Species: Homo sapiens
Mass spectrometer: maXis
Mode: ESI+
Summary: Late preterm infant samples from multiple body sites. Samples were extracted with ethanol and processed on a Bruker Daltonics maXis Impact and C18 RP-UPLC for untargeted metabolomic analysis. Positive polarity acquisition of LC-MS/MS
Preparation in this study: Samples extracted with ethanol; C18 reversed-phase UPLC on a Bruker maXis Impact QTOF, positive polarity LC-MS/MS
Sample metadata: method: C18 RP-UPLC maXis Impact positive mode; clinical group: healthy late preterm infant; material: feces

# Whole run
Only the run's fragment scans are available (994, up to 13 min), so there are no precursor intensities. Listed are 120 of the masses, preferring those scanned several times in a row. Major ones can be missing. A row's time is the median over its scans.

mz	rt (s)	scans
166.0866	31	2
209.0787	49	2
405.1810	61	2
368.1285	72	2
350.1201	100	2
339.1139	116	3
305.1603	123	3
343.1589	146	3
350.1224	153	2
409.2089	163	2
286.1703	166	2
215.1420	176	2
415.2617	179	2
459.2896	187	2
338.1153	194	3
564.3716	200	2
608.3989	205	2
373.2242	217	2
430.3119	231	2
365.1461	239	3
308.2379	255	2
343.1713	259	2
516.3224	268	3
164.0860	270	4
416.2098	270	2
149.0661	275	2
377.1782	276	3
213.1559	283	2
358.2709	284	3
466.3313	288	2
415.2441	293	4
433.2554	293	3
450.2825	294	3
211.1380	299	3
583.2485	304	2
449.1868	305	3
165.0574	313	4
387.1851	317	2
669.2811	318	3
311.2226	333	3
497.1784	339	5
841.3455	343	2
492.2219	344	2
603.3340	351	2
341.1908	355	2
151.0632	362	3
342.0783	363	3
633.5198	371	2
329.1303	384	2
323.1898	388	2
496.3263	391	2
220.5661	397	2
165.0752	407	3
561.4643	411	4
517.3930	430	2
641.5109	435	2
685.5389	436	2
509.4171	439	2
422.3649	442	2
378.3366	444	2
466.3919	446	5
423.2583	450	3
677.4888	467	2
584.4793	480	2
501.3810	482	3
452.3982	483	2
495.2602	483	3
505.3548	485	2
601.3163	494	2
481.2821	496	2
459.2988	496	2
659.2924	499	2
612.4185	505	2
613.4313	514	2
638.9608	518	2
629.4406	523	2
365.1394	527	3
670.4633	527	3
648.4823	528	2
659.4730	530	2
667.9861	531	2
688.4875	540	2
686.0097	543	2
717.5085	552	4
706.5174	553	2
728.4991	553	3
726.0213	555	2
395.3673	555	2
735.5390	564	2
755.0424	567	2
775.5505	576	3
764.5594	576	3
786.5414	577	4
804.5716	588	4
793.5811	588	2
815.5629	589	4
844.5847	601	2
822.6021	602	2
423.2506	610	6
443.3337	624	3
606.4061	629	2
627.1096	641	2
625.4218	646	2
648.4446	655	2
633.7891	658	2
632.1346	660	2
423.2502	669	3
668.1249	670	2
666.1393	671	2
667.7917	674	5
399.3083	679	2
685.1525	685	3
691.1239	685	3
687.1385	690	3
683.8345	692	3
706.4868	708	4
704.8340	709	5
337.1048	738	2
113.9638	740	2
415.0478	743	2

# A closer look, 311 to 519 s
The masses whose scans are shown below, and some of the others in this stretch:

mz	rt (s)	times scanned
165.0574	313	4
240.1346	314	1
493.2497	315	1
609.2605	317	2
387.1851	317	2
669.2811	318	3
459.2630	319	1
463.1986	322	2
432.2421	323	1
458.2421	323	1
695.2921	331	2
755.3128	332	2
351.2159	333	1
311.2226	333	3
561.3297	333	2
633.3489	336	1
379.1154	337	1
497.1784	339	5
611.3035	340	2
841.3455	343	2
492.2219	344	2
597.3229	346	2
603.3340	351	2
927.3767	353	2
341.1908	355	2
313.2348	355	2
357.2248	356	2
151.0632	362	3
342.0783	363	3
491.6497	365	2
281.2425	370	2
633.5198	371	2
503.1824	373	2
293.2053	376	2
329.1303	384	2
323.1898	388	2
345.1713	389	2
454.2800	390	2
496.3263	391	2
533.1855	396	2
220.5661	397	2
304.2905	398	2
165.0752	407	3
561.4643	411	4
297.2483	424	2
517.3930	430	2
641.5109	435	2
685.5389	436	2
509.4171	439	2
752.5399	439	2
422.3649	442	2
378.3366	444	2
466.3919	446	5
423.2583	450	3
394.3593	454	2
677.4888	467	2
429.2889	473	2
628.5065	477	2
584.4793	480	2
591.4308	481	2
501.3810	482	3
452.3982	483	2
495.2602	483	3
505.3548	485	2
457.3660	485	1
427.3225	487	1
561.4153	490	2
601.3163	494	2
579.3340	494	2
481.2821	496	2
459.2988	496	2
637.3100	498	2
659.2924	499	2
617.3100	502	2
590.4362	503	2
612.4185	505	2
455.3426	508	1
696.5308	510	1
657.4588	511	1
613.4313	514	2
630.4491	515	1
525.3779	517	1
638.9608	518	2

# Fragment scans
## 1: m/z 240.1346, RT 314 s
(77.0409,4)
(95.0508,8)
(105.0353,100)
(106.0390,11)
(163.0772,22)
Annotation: Formula candidates: C11H18N3O3+ 0.68. Top candidate: [M+H]+ of C11H17N3O3. Assuming C11H18N3O3+: assigned ions: 163.0772 C10H11O2+, 105.0353 C7H5O+, 95.0508 C6H7O+.

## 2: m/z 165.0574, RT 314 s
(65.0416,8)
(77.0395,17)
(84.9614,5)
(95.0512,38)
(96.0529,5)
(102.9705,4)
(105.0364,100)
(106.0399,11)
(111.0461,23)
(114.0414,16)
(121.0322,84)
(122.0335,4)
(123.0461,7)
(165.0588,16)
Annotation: Formula candidates: C6H13O3S+ 0.70. Top candidate: [M+H]+ of C6H12O3S. Assuming C6H13O3S+: peaks explained: 123.0461 C4H11O2S+, 121.0322 C4H9O2S+, 111.0461 C6H7O2+, 105.0364 C4H9OS+, 95.0512 C6H7O+, 77.0395 C6H5+. Neutral losses: C2H4O2 to 105.0364.

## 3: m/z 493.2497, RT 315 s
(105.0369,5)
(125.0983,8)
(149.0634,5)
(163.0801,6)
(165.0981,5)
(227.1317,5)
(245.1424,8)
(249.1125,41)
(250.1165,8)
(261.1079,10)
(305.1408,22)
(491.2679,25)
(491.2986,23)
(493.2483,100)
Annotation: No annotation.

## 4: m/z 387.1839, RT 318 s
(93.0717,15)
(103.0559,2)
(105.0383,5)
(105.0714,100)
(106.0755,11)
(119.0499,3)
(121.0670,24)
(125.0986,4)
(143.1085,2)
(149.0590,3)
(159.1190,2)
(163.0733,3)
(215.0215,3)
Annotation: Tentatively Cc1ccc(C2OC3COC(c4ccc(C)cc4)OC3C(C(O)CO)O2)cc1 (C22H26O6, [M+H]+). Estimated probability 0.50.
Structure candidates for C22H26O6 [M+H]+, most likely first: Cc1ccc(C2OC3COC(c4ccc(C)cc4)OC3C(C(O)CO)O2)cc1: 0.50 | Cc1ccc(C2OCC(C3OC(c4ccc(C)cc4)OC3C(O)CO)O2)cc1: 0.05 | Cc1ccc(C2OCC(C(O)C(O)C3COC(c4ccc(C)cc4)O3)O2)cc1: 0.04 | none of these: 0.41
Peak formulas, by exact mass: 105.0714 = C8H9+ | 93.0717 = C7H9+

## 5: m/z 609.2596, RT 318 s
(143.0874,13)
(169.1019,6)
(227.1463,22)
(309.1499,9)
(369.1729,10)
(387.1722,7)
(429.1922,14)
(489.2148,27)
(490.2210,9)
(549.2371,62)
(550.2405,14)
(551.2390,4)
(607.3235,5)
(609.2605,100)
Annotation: C28H42NaO13+; most likely C28H42O13 as [M+Na]+. No structure assigned. This scan alone may not settle the call. Estimated probability 0.85.
Peak formulas, by exact mass: 429.1922 = C22H30NaO7+ | 369.1729 = C15H29O10+ | 169.1019 = C13H13+ | 143.0874 = C11H11+

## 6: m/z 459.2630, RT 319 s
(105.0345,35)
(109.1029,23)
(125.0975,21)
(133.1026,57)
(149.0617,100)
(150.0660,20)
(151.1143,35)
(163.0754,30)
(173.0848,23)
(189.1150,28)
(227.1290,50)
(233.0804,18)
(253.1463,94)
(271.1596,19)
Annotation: Composition C23H39O9+; not identified further. This scan alone may not settle the call. Estimated probability 0.91.
Peak formulas, by exact mass: 253.1463 = C14H21O4+ | 233.0804 = C13H13O4+ | 227.1290 = C12H19O4+ | 163.0754 = C10H11O2+ | 149.0617 = C9H9O2+ | 133.1026 = C10H13+ | 125.0975 = C8H13O+ | 109.1029 = C8H13+ | 105.0345 = C7H5O+

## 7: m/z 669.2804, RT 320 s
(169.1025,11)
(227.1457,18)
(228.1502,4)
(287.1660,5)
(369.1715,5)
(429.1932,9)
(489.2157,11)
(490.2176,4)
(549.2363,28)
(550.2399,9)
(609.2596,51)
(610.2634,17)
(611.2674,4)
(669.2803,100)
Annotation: Ion formula probably C30H46NaO15+. This scan alone may not settle the call. Estimated probability 0.71.
Peak formulas, by exact mass: 669.2803 = C30H46NaO15+ precursor | 369.1715 = C20H26NaO5+ | 287.1660 = C18H23O3+ | 227.1457 = C16H19O+ | 169.1025 = C13H13+

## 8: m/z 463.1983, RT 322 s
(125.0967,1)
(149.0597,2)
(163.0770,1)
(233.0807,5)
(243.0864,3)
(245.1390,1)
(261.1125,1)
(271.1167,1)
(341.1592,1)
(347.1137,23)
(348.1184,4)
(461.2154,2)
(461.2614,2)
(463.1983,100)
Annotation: Ion formula probably C22H32NaO9+. This scan alone may not settle the call. Estimated probability 0.82.
Peak formulas, by exact mass: 463.1983 = C22H32NaO9+ precursor | 347.1137 = C16H20NaO7+ | 149.0597 = C9H9O2+ | 125.0967 = C8H13O+

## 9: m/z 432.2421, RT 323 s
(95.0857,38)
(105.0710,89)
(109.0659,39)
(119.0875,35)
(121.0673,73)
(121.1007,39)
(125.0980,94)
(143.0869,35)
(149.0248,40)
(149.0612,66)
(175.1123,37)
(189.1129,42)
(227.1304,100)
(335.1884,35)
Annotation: Composition C24H34NO6+; not identified further. This scan alone may not settle the call. Estimated probability 0.96.
Peak formulas, by exact mass: 189.1129 = C9H17O4+ | 175.1123 = C12H15O+ | 149.0612 = C9H9O2+ | 149.0248 = C8H5O3+ | 143.0869 = C11H11+ | 125.0980 = C8H13O+ | 121.1007 = C9H13+ | 119.0875 = C9H11+ | 109.0659 = C7H9O+ | 105.0710 = C8H9+ | 95.0857 = C7H11+

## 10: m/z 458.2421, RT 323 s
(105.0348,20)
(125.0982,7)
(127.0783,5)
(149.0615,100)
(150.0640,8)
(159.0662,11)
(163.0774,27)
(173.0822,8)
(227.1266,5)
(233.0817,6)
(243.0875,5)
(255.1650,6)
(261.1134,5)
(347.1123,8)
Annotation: C22H36NO9+; most likely C22H32O9 as [M+NH4]+. No structure assigned. This scan alone may not settle the call. Estimated probability 0.80.
Peak formulas, by exact mass: 243.0875 = C11H15O6+ | 233.0817 = C13H13O4+ | 227.1266 = C12H19O4+ | 173.0822 = C8H13O4+ | 163.0774 = C10H11O2+ | 159.0662 = C7H11O4+ | 149.0615 = C9H9O2+ | 125.0982 = C8H13O+ | 105.0348 = C7H5O+

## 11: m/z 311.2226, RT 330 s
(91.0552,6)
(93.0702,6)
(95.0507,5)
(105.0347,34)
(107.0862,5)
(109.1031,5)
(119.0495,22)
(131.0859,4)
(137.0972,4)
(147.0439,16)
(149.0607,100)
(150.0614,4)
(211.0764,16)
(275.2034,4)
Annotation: Composition C18H31O4+; not identified further. This scan alone may not settle the call. Estimated probability 0.96.
Peak formulas, by exact mass: 275.2034 = C18H27O2+ (loss of 2 H2O) | 149.0607 = C9H9O2+ | 147.0439 = C9H7O2+ | 131.0859 = C10H11+ | 119.0495 = C8H7O+ | 109.1031 = C8H13+ | 107.0862 = C8H11+ | 105.0347 = C7H5O+ | 95.0507 = C6H7O+ | 93.0702 = C7H9+ | 91.0552 = C7H7+

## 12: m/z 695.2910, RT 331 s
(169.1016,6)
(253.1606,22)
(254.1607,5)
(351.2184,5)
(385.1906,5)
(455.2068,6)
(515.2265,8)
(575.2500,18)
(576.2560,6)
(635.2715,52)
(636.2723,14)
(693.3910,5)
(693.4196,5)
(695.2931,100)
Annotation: C32H48NaO15+; most likely C32H48O15 as [M+Na]+. No structure assigned. This scan alone may not settle the call. Estimated probability 0.73.
Peak formulas, by exact mass: 695.2931 = C32H48NaO15+ precursor | 515.2265 = C26H36NaO9+ | 385.1906 = C19H29O8+ | 253.1606 = C18H21O+ | 169.1016 = C13H13+

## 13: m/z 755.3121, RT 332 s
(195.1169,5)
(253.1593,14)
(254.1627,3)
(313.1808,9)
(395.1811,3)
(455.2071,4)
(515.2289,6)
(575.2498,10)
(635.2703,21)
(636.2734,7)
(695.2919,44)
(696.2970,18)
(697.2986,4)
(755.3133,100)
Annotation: Neutral losses: C2H4O2 to 695.2919, C6H12O6 to 575.2498.

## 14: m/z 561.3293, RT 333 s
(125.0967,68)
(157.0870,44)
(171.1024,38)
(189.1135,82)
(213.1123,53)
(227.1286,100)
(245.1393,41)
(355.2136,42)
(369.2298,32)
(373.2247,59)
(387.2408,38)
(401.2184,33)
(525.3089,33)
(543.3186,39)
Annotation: Ion formula probably C28H49O11+.
Peak formulas, by exact mass: 543.3186 = C28H47O10+ (loss of H2O) | 525.3089 = C28H45O9+ (loss of 2 H2O) | 401.2184 = C20H33O8+ | 387.2408 = C20H35O7+ | 373.2247 = C19H33O7+ | 369.2298 = C20H33O6+ | 355.2136 = C19H31O6+ | 245.1393 = C12H21O5+ | 227.1286 = C12H19O4+ | 213.1123 = C11H17O4+ | 189.1135 = C9H17O4+ | 171.1024 = C9H15O3+ | 157.0870 = C8H13O3+ | 125.0967 = C8H13O+

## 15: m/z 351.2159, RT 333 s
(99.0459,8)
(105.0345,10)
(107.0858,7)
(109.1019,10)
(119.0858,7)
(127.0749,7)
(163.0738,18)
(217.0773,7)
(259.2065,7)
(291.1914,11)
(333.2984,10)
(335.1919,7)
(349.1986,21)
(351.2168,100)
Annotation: C20H31O5+; most likely C20H30O5 as [M+H]+. No structure assigned. This scan alone may not settle the call. Estimated probability 0.72.
Peak formulas, by exact mass: 351.2168 = C20H31O5+ precursor | 259.2065 = C18H27O+ (loss of C2H4O4) | 163.0738 = C10H11O2+ | 127.0749 = C7H11O2+ | 119.0858 = C9H11+ | 109.1019 = C8H13+ | 107.0858 = C8H11+ | 105.0345 = C7H5O+ | 99.0459 = C5H7O2+

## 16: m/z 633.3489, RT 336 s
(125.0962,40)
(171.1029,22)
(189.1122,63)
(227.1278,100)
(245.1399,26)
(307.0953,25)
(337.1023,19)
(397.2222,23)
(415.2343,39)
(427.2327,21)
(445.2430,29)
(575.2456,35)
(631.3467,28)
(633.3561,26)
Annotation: Ion formula probably C31H53O13+. This scan alone may not settle the call. Estimated probability 0.72.
Peak formulas, by exact mass: 633.3561 = C31H53O13+ precursor | 445.2430 = C22H37O9+ | 427.2327 = C22H35O8+ | 415.2343 = C21H35O8+ | 397.2222 = C21H33O7+ | 307.0953 = C19H15O4+ | 245.1399 = C12H21O5+ | 227.1278 = C12H19O4+ | 189.1122 = C9H17O4+ | 171.1029 = C9H15O3+ | 125.0962 = C8H13O+

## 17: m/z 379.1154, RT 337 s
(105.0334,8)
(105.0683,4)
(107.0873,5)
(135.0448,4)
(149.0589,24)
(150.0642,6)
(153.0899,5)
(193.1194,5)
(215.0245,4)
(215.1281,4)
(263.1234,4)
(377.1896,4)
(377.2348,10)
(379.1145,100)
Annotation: Ion formula probably C20H20NaO6+. This scan alone may not settle the call. Estimated probability 0.72.
Peak formulas, by exact mass: 379.1145 = C20H20NaO6+ precursor | 135.0448 = C8H7O2+ | 107.0873 = C8H11+ | 105.0334 = C7H5O+

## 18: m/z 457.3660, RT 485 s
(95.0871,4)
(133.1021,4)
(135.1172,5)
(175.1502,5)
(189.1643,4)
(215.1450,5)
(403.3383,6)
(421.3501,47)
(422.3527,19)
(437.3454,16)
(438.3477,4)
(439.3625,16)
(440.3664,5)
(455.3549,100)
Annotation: Formula candidates: C30H49O3+ 0.59. Assuming C30H49O3+: peaks explained: 439.3625 C30H47O2+, 421.3501 C30H45O+, 403.3383 C30H43+, 215.1450 C15H19O+, 189.1643 C14H21+, 175.1502 C13H19+, 135.1172 C10H15+.

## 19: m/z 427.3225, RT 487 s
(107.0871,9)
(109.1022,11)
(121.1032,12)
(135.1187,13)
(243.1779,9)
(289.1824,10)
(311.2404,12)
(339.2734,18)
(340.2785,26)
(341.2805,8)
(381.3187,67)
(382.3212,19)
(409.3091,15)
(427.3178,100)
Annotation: Composition C28H43O3+; not identified further. Estimated probability 0.99.
Structure candidates for C28H42O3 [M+H]+, most likely first: CC(=O)CC1CC2C3(C)CCCC(C)(C)C3CCC2(C)C2CC=C(C=O)C(C=O)C12C: 0.05 | CC1(C)CCCC2(C)C1CCC1(C)C3CCC4(C)CCC(C(=O)O)CC4C3=CC(=O)C12: 0.05 | none of these: 0.90
Peak formulas, by exact mass: 427.3178 = C28H43O3+ precursor | 409.3091 = C28H41O2+ (loss of H2O) | 381.3187 = C27H41O+ (loss of CH2O2) | 311.2404 = C22H31O+ | 289.1824 = C18H25O3+ | 135.1187 = C10H15+ | 121.1032 = C9H13+ | 109.1022 = C8H13+ | 107.0871 = C8H11+

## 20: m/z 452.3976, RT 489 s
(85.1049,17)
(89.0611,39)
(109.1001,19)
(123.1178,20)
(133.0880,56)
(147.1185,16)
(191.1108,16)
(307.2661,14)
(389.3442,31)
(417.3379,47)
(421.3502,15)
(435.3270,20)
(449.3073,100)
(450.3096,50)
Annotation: Ion formula probably C24H54NO6+. This scan alone may not settle the call. Some main peaks are unassigned, so the spectrum may be mixed.

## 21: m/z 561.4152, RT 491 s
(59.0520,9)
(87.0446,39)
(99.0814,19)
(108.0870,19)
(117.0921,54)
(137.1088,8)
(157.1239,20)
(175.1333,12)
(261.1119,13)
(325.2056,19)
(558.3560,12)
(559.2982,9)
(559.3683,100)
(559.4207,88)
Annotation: Low-mass fragments fit 137.1088 C8H13N2+, 87.0446 C4H7O2+.

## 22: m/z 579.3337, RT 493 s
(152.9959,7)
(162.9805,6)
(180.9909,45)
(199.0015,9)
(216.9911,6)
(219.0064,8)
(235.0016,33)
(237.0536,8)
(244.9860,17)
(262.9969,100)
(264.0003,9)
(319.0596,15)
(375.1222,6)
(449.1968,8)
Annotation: Ion formula probably C28H52O10P+. This scan alone may not settle the call.

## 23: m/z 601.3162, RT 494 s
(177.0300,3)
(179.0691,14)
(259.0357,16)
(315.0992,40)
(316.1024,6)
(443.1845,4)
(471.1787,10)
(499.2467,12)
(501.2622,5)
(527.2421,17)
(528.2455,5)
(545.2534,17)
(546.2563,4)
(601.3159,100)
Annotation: C28H51NaO10P+; most likely C28H51O10P as [M+Na]+. No structure assigned. This scan alone may not settle the call. Estimated probability 0.78.
Peak formulas, by exact mass: 601.3159 = C28H51NaO10P+ precursor | 545.2534 = C24H43NaO10P+ (loss of C4H8) | 527.2421 = C24H41NaO9P+ (loss of C4H10O) | 471.1787 = C20H33NaO9P+

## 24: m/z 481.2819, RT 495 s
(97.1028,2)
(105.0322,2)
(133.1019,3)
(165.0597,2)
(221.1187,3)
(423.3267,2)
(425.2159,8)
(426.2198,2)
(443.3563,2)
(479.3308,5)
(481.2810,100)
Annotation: Ion formula probably C32H37N2O2+. This scan alone may not settle the call.

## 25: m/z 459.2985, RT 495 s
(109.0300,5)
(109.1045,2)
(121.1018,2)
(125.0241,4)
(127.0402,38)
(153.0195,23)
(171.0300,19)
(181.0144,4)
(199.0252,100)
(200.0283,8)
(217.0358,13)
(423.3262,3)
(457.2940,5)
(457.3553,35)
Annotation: C24H43O8+; most likely C24H42O8 as [M+H]+. No structure assigned. This scan alone may not settle the call. Estimated probability 0.89.
Structure candidates for C24H42O8 [M+H]+, most likely first: tetrabutyl butane-1,2,3,4-tetracarboxylate, CCCCOC(=O)CC(C(=O)OCCCC)C(CC(=O)OCCCC)C(=O)OCCCC: 0.30 | tetrakis(2-methylpropyl) butane-1,2,3,4-tetracarboxylate, CC(C)COC(=O)CC(C(=O)OCC(C)C)C(CC(=O)OCC(C)C)C(=O)OCC(C)C: 0.10 | tetrabutan-2-yl butane-1,2,3,4-tetracarboxylate, CCC(C)OC(=O)CC(C(=O)OC(C)CC)C(CC(=O)OC(C)CC)C(=O)OC(C)CC: 0.04 | tetratert-butyl butane-1,2,3,4-tetracarboxylate, CC(C)(C)OC(=O)CC(C(=O)OC(C)(C)C)C(CC(=O)OC(C)(C)C)C(=O)OC(C)(C)C: 0.03 | none of these: 0.53
Peak formulas, by exact mass: 217.0358 = C8H9O7+ | 199.0252 = C8H7O6+ | 181.0144 = C8H5O5+ | 171.0300 = C7H7O5+ | 153.0195 = C7H5O4+ | 127.0402 = C6H7O3+ | 125.0241 = C6H5O3+ | 109.0300 = C6H5O2+

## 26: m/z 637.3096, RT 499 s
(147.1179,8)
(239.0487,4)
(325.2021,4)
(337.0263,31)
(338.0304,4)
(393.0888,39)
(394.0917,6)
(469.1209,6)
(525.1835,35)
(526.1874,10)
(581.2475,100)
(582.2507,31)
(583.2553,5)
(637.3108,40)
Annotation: Formula candidates: C29H49O15+ 0.29. Neutral losses: C4H8 to 581.2475.

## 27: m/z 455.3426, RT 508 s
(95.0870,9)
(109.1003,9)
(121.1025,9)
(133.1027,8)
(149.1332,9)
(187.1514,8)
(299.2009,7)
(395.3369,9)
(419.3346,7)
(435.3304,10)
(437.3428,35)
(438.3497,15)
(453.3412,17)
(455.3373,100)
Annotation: Low-mass fragments fit 121.1025 C9H13+, 95.0870 C7H11+.

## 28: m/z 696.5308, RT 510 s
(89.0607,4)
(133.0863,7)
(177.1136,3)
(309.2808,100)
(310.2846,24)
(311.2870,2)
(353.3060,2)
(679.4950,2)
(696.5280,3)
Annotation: [M+NH4]+ of C36H70O11; a weak lead is CCCCCCCCC=CCCCCCCCC(=O)OCCOCCOCCOCCOCCOCCOCCOCCOCCO or something close to it. Estimated probability 0.56.
Peak formulas, by exact mass: 696.5280 = C36H74NO11+ precursor | 309.2808 = C20H37O2+ | 133.0863 = C6H13O3+

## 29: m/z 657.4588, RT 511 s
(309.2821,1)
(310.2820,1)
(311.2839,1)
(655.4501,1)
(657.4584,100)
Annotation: Composition C34H66NaO10+; not identified further. This scan alone may not settle the call.

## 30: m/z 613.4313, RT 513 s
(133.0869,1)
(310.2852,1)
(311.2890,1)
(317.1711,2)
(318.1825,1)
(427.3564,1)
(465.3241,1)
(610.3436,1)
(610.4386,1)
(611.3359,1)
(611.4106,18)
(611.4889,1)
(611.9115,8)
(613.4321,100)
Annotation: Composition C32H62NaO9+; not identified further. Another ion of the same compound would help confirm this.

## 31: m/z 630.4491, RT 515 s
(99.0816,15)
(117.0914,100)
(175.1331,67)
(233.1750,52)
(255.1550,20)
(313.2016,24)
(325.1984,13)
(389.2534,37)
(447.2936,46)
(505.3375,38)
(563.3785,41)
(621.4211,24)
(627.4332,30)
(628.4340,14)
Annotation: No confident match or formula.

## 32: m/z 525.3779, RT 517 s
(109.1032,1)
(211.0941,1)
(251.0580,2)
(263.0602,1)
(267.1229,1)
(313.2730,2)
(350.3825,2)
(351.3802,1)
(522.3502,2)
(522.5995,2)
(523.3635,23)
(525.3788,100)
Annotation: C28H54NaO7+; most likely C28H54O7 as [M+Na]+. No structure assigned.

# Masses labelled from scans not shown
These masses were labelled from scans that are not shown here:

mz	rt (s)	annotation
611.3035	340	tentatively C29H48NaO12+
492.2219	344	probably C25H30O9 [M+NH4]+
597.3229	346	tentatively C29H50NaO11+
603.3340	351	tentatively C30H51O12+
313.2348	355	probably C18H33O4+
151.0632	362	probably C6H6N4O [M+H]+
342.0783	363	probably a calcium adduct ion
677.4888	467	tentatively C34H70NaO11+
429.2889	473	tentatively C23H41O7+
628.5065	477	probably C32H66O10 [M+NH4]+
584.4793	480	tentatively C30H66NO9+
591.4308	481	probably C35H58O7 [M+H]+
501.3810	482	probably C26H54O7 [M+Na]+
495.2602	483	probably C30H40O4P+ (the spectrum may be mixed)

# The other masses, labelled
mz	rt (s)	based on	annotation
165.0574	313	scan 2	unlabelled
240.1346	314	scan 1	unlabelled
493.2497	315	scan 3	unlabelled
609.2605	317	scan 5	probably C28H42O13 [M+Na]+
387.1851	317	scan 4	tentatively Cc1ccc(C2OC3COC(c4ccc(C)cc4)OC3C(C(O)CO)O2)cc1, C22H26O6 [M+H]+
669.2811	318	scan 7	tentatively C30H46NaO15+
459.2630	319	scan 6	probably C23H39O9+
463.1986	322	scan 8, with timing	probably [M+Na]+ of the molecule that gives 458.2421 (C22H32O9)
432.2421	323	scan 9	probably C24H34NO6+
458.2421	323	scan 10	probably C22H32O9 [M+NH4]+
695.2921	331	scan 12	probably C32H48O15 [M+Na]+
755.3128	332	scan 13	unlabelled
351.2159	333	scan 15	probably C20H30O5 [M+H]+
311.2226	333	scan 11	probably C18H31O4+
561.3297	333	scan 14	tentatively C28H49O11+
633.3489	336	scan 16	tentatively C31H53O13+
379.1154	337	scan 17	tentatively C20H20NaO6+
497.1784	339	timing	probably [M+Na]+ of the molecule that gives 492.2219 (C25H30O9)
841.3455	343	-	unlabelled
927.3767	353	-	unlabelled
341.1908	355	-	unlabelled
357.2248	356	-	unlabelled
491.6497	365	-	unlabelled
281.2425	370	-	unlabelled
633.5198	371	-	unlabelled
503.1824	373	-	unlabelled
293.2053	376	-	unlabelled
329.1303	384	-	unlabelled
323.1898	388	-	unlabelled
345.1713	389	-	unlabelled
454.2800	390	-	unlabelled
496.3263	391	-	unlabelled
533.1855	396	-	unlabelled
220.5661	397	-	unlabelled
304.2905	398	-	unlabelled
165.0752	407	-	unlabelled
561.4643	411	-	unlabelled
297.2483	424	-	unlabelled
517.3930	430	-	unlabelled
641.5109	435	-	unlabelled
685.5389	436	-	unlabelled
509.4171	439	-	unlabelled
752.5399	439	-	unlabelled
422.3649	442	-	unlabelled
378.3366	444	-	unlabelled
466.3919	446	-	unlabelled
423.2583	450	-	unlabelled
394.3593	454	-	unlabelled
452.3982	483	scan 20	tentatively C24H54NO6+ (the spectrum may be mixed)
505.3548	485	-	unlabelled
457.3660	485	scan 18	unlabelled
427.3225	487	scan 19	C28H43O3+
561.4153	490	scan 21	unlabelled
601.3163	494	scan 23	probably C28H51O10P [M+Na]+
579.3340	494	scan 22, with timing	probably [M+H]+ of the molecule that gives 601.3163 (C28H51O10P)
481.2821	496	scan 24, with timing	tentatively C32H37N2O2+, though it may just be [M+Na]+ of the molecule that gives 459.2988 (C24H42O8)
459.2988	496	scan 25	probably C24H42O8 [M+H]+
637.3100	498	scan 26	unlabelled
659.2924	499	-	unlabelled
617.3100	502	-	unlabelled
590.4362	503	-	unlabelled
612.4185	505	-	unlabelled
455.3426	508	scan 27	unlabelled
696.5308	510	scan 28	tentatively CCCCCCCCC=CCCCCCCCC(=O)OCCOCCOCCOCCOCCOCCOCCOCCOCCO or an isomer, C36H70O11 [M+NH4]+, usually a lab contaminant
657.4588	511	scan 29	probably C34H66NaO10+
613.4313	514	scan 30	probably C32H62NaO9+
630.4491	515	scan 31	unlabelled
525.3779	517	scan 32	probably C28H54O7 [M+Na]+
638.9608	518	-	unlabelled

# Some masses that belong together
- At 323 s, 2 masses probably come from one molecule, C22H32O9: 458.2421 [M+NH4]+ and 463.1986 [M+Na]+.
- At 344 s, 2 masses probably come from one molecule, C25H30O9: 492.2219 [M+NH4]+ and 497.1784 [M+Na]+.
- At 494 s, 2 masses probably come from one molecule, C28H51O10P: 601.3163 [M+Na]+ and 579.3340 [M+H]+.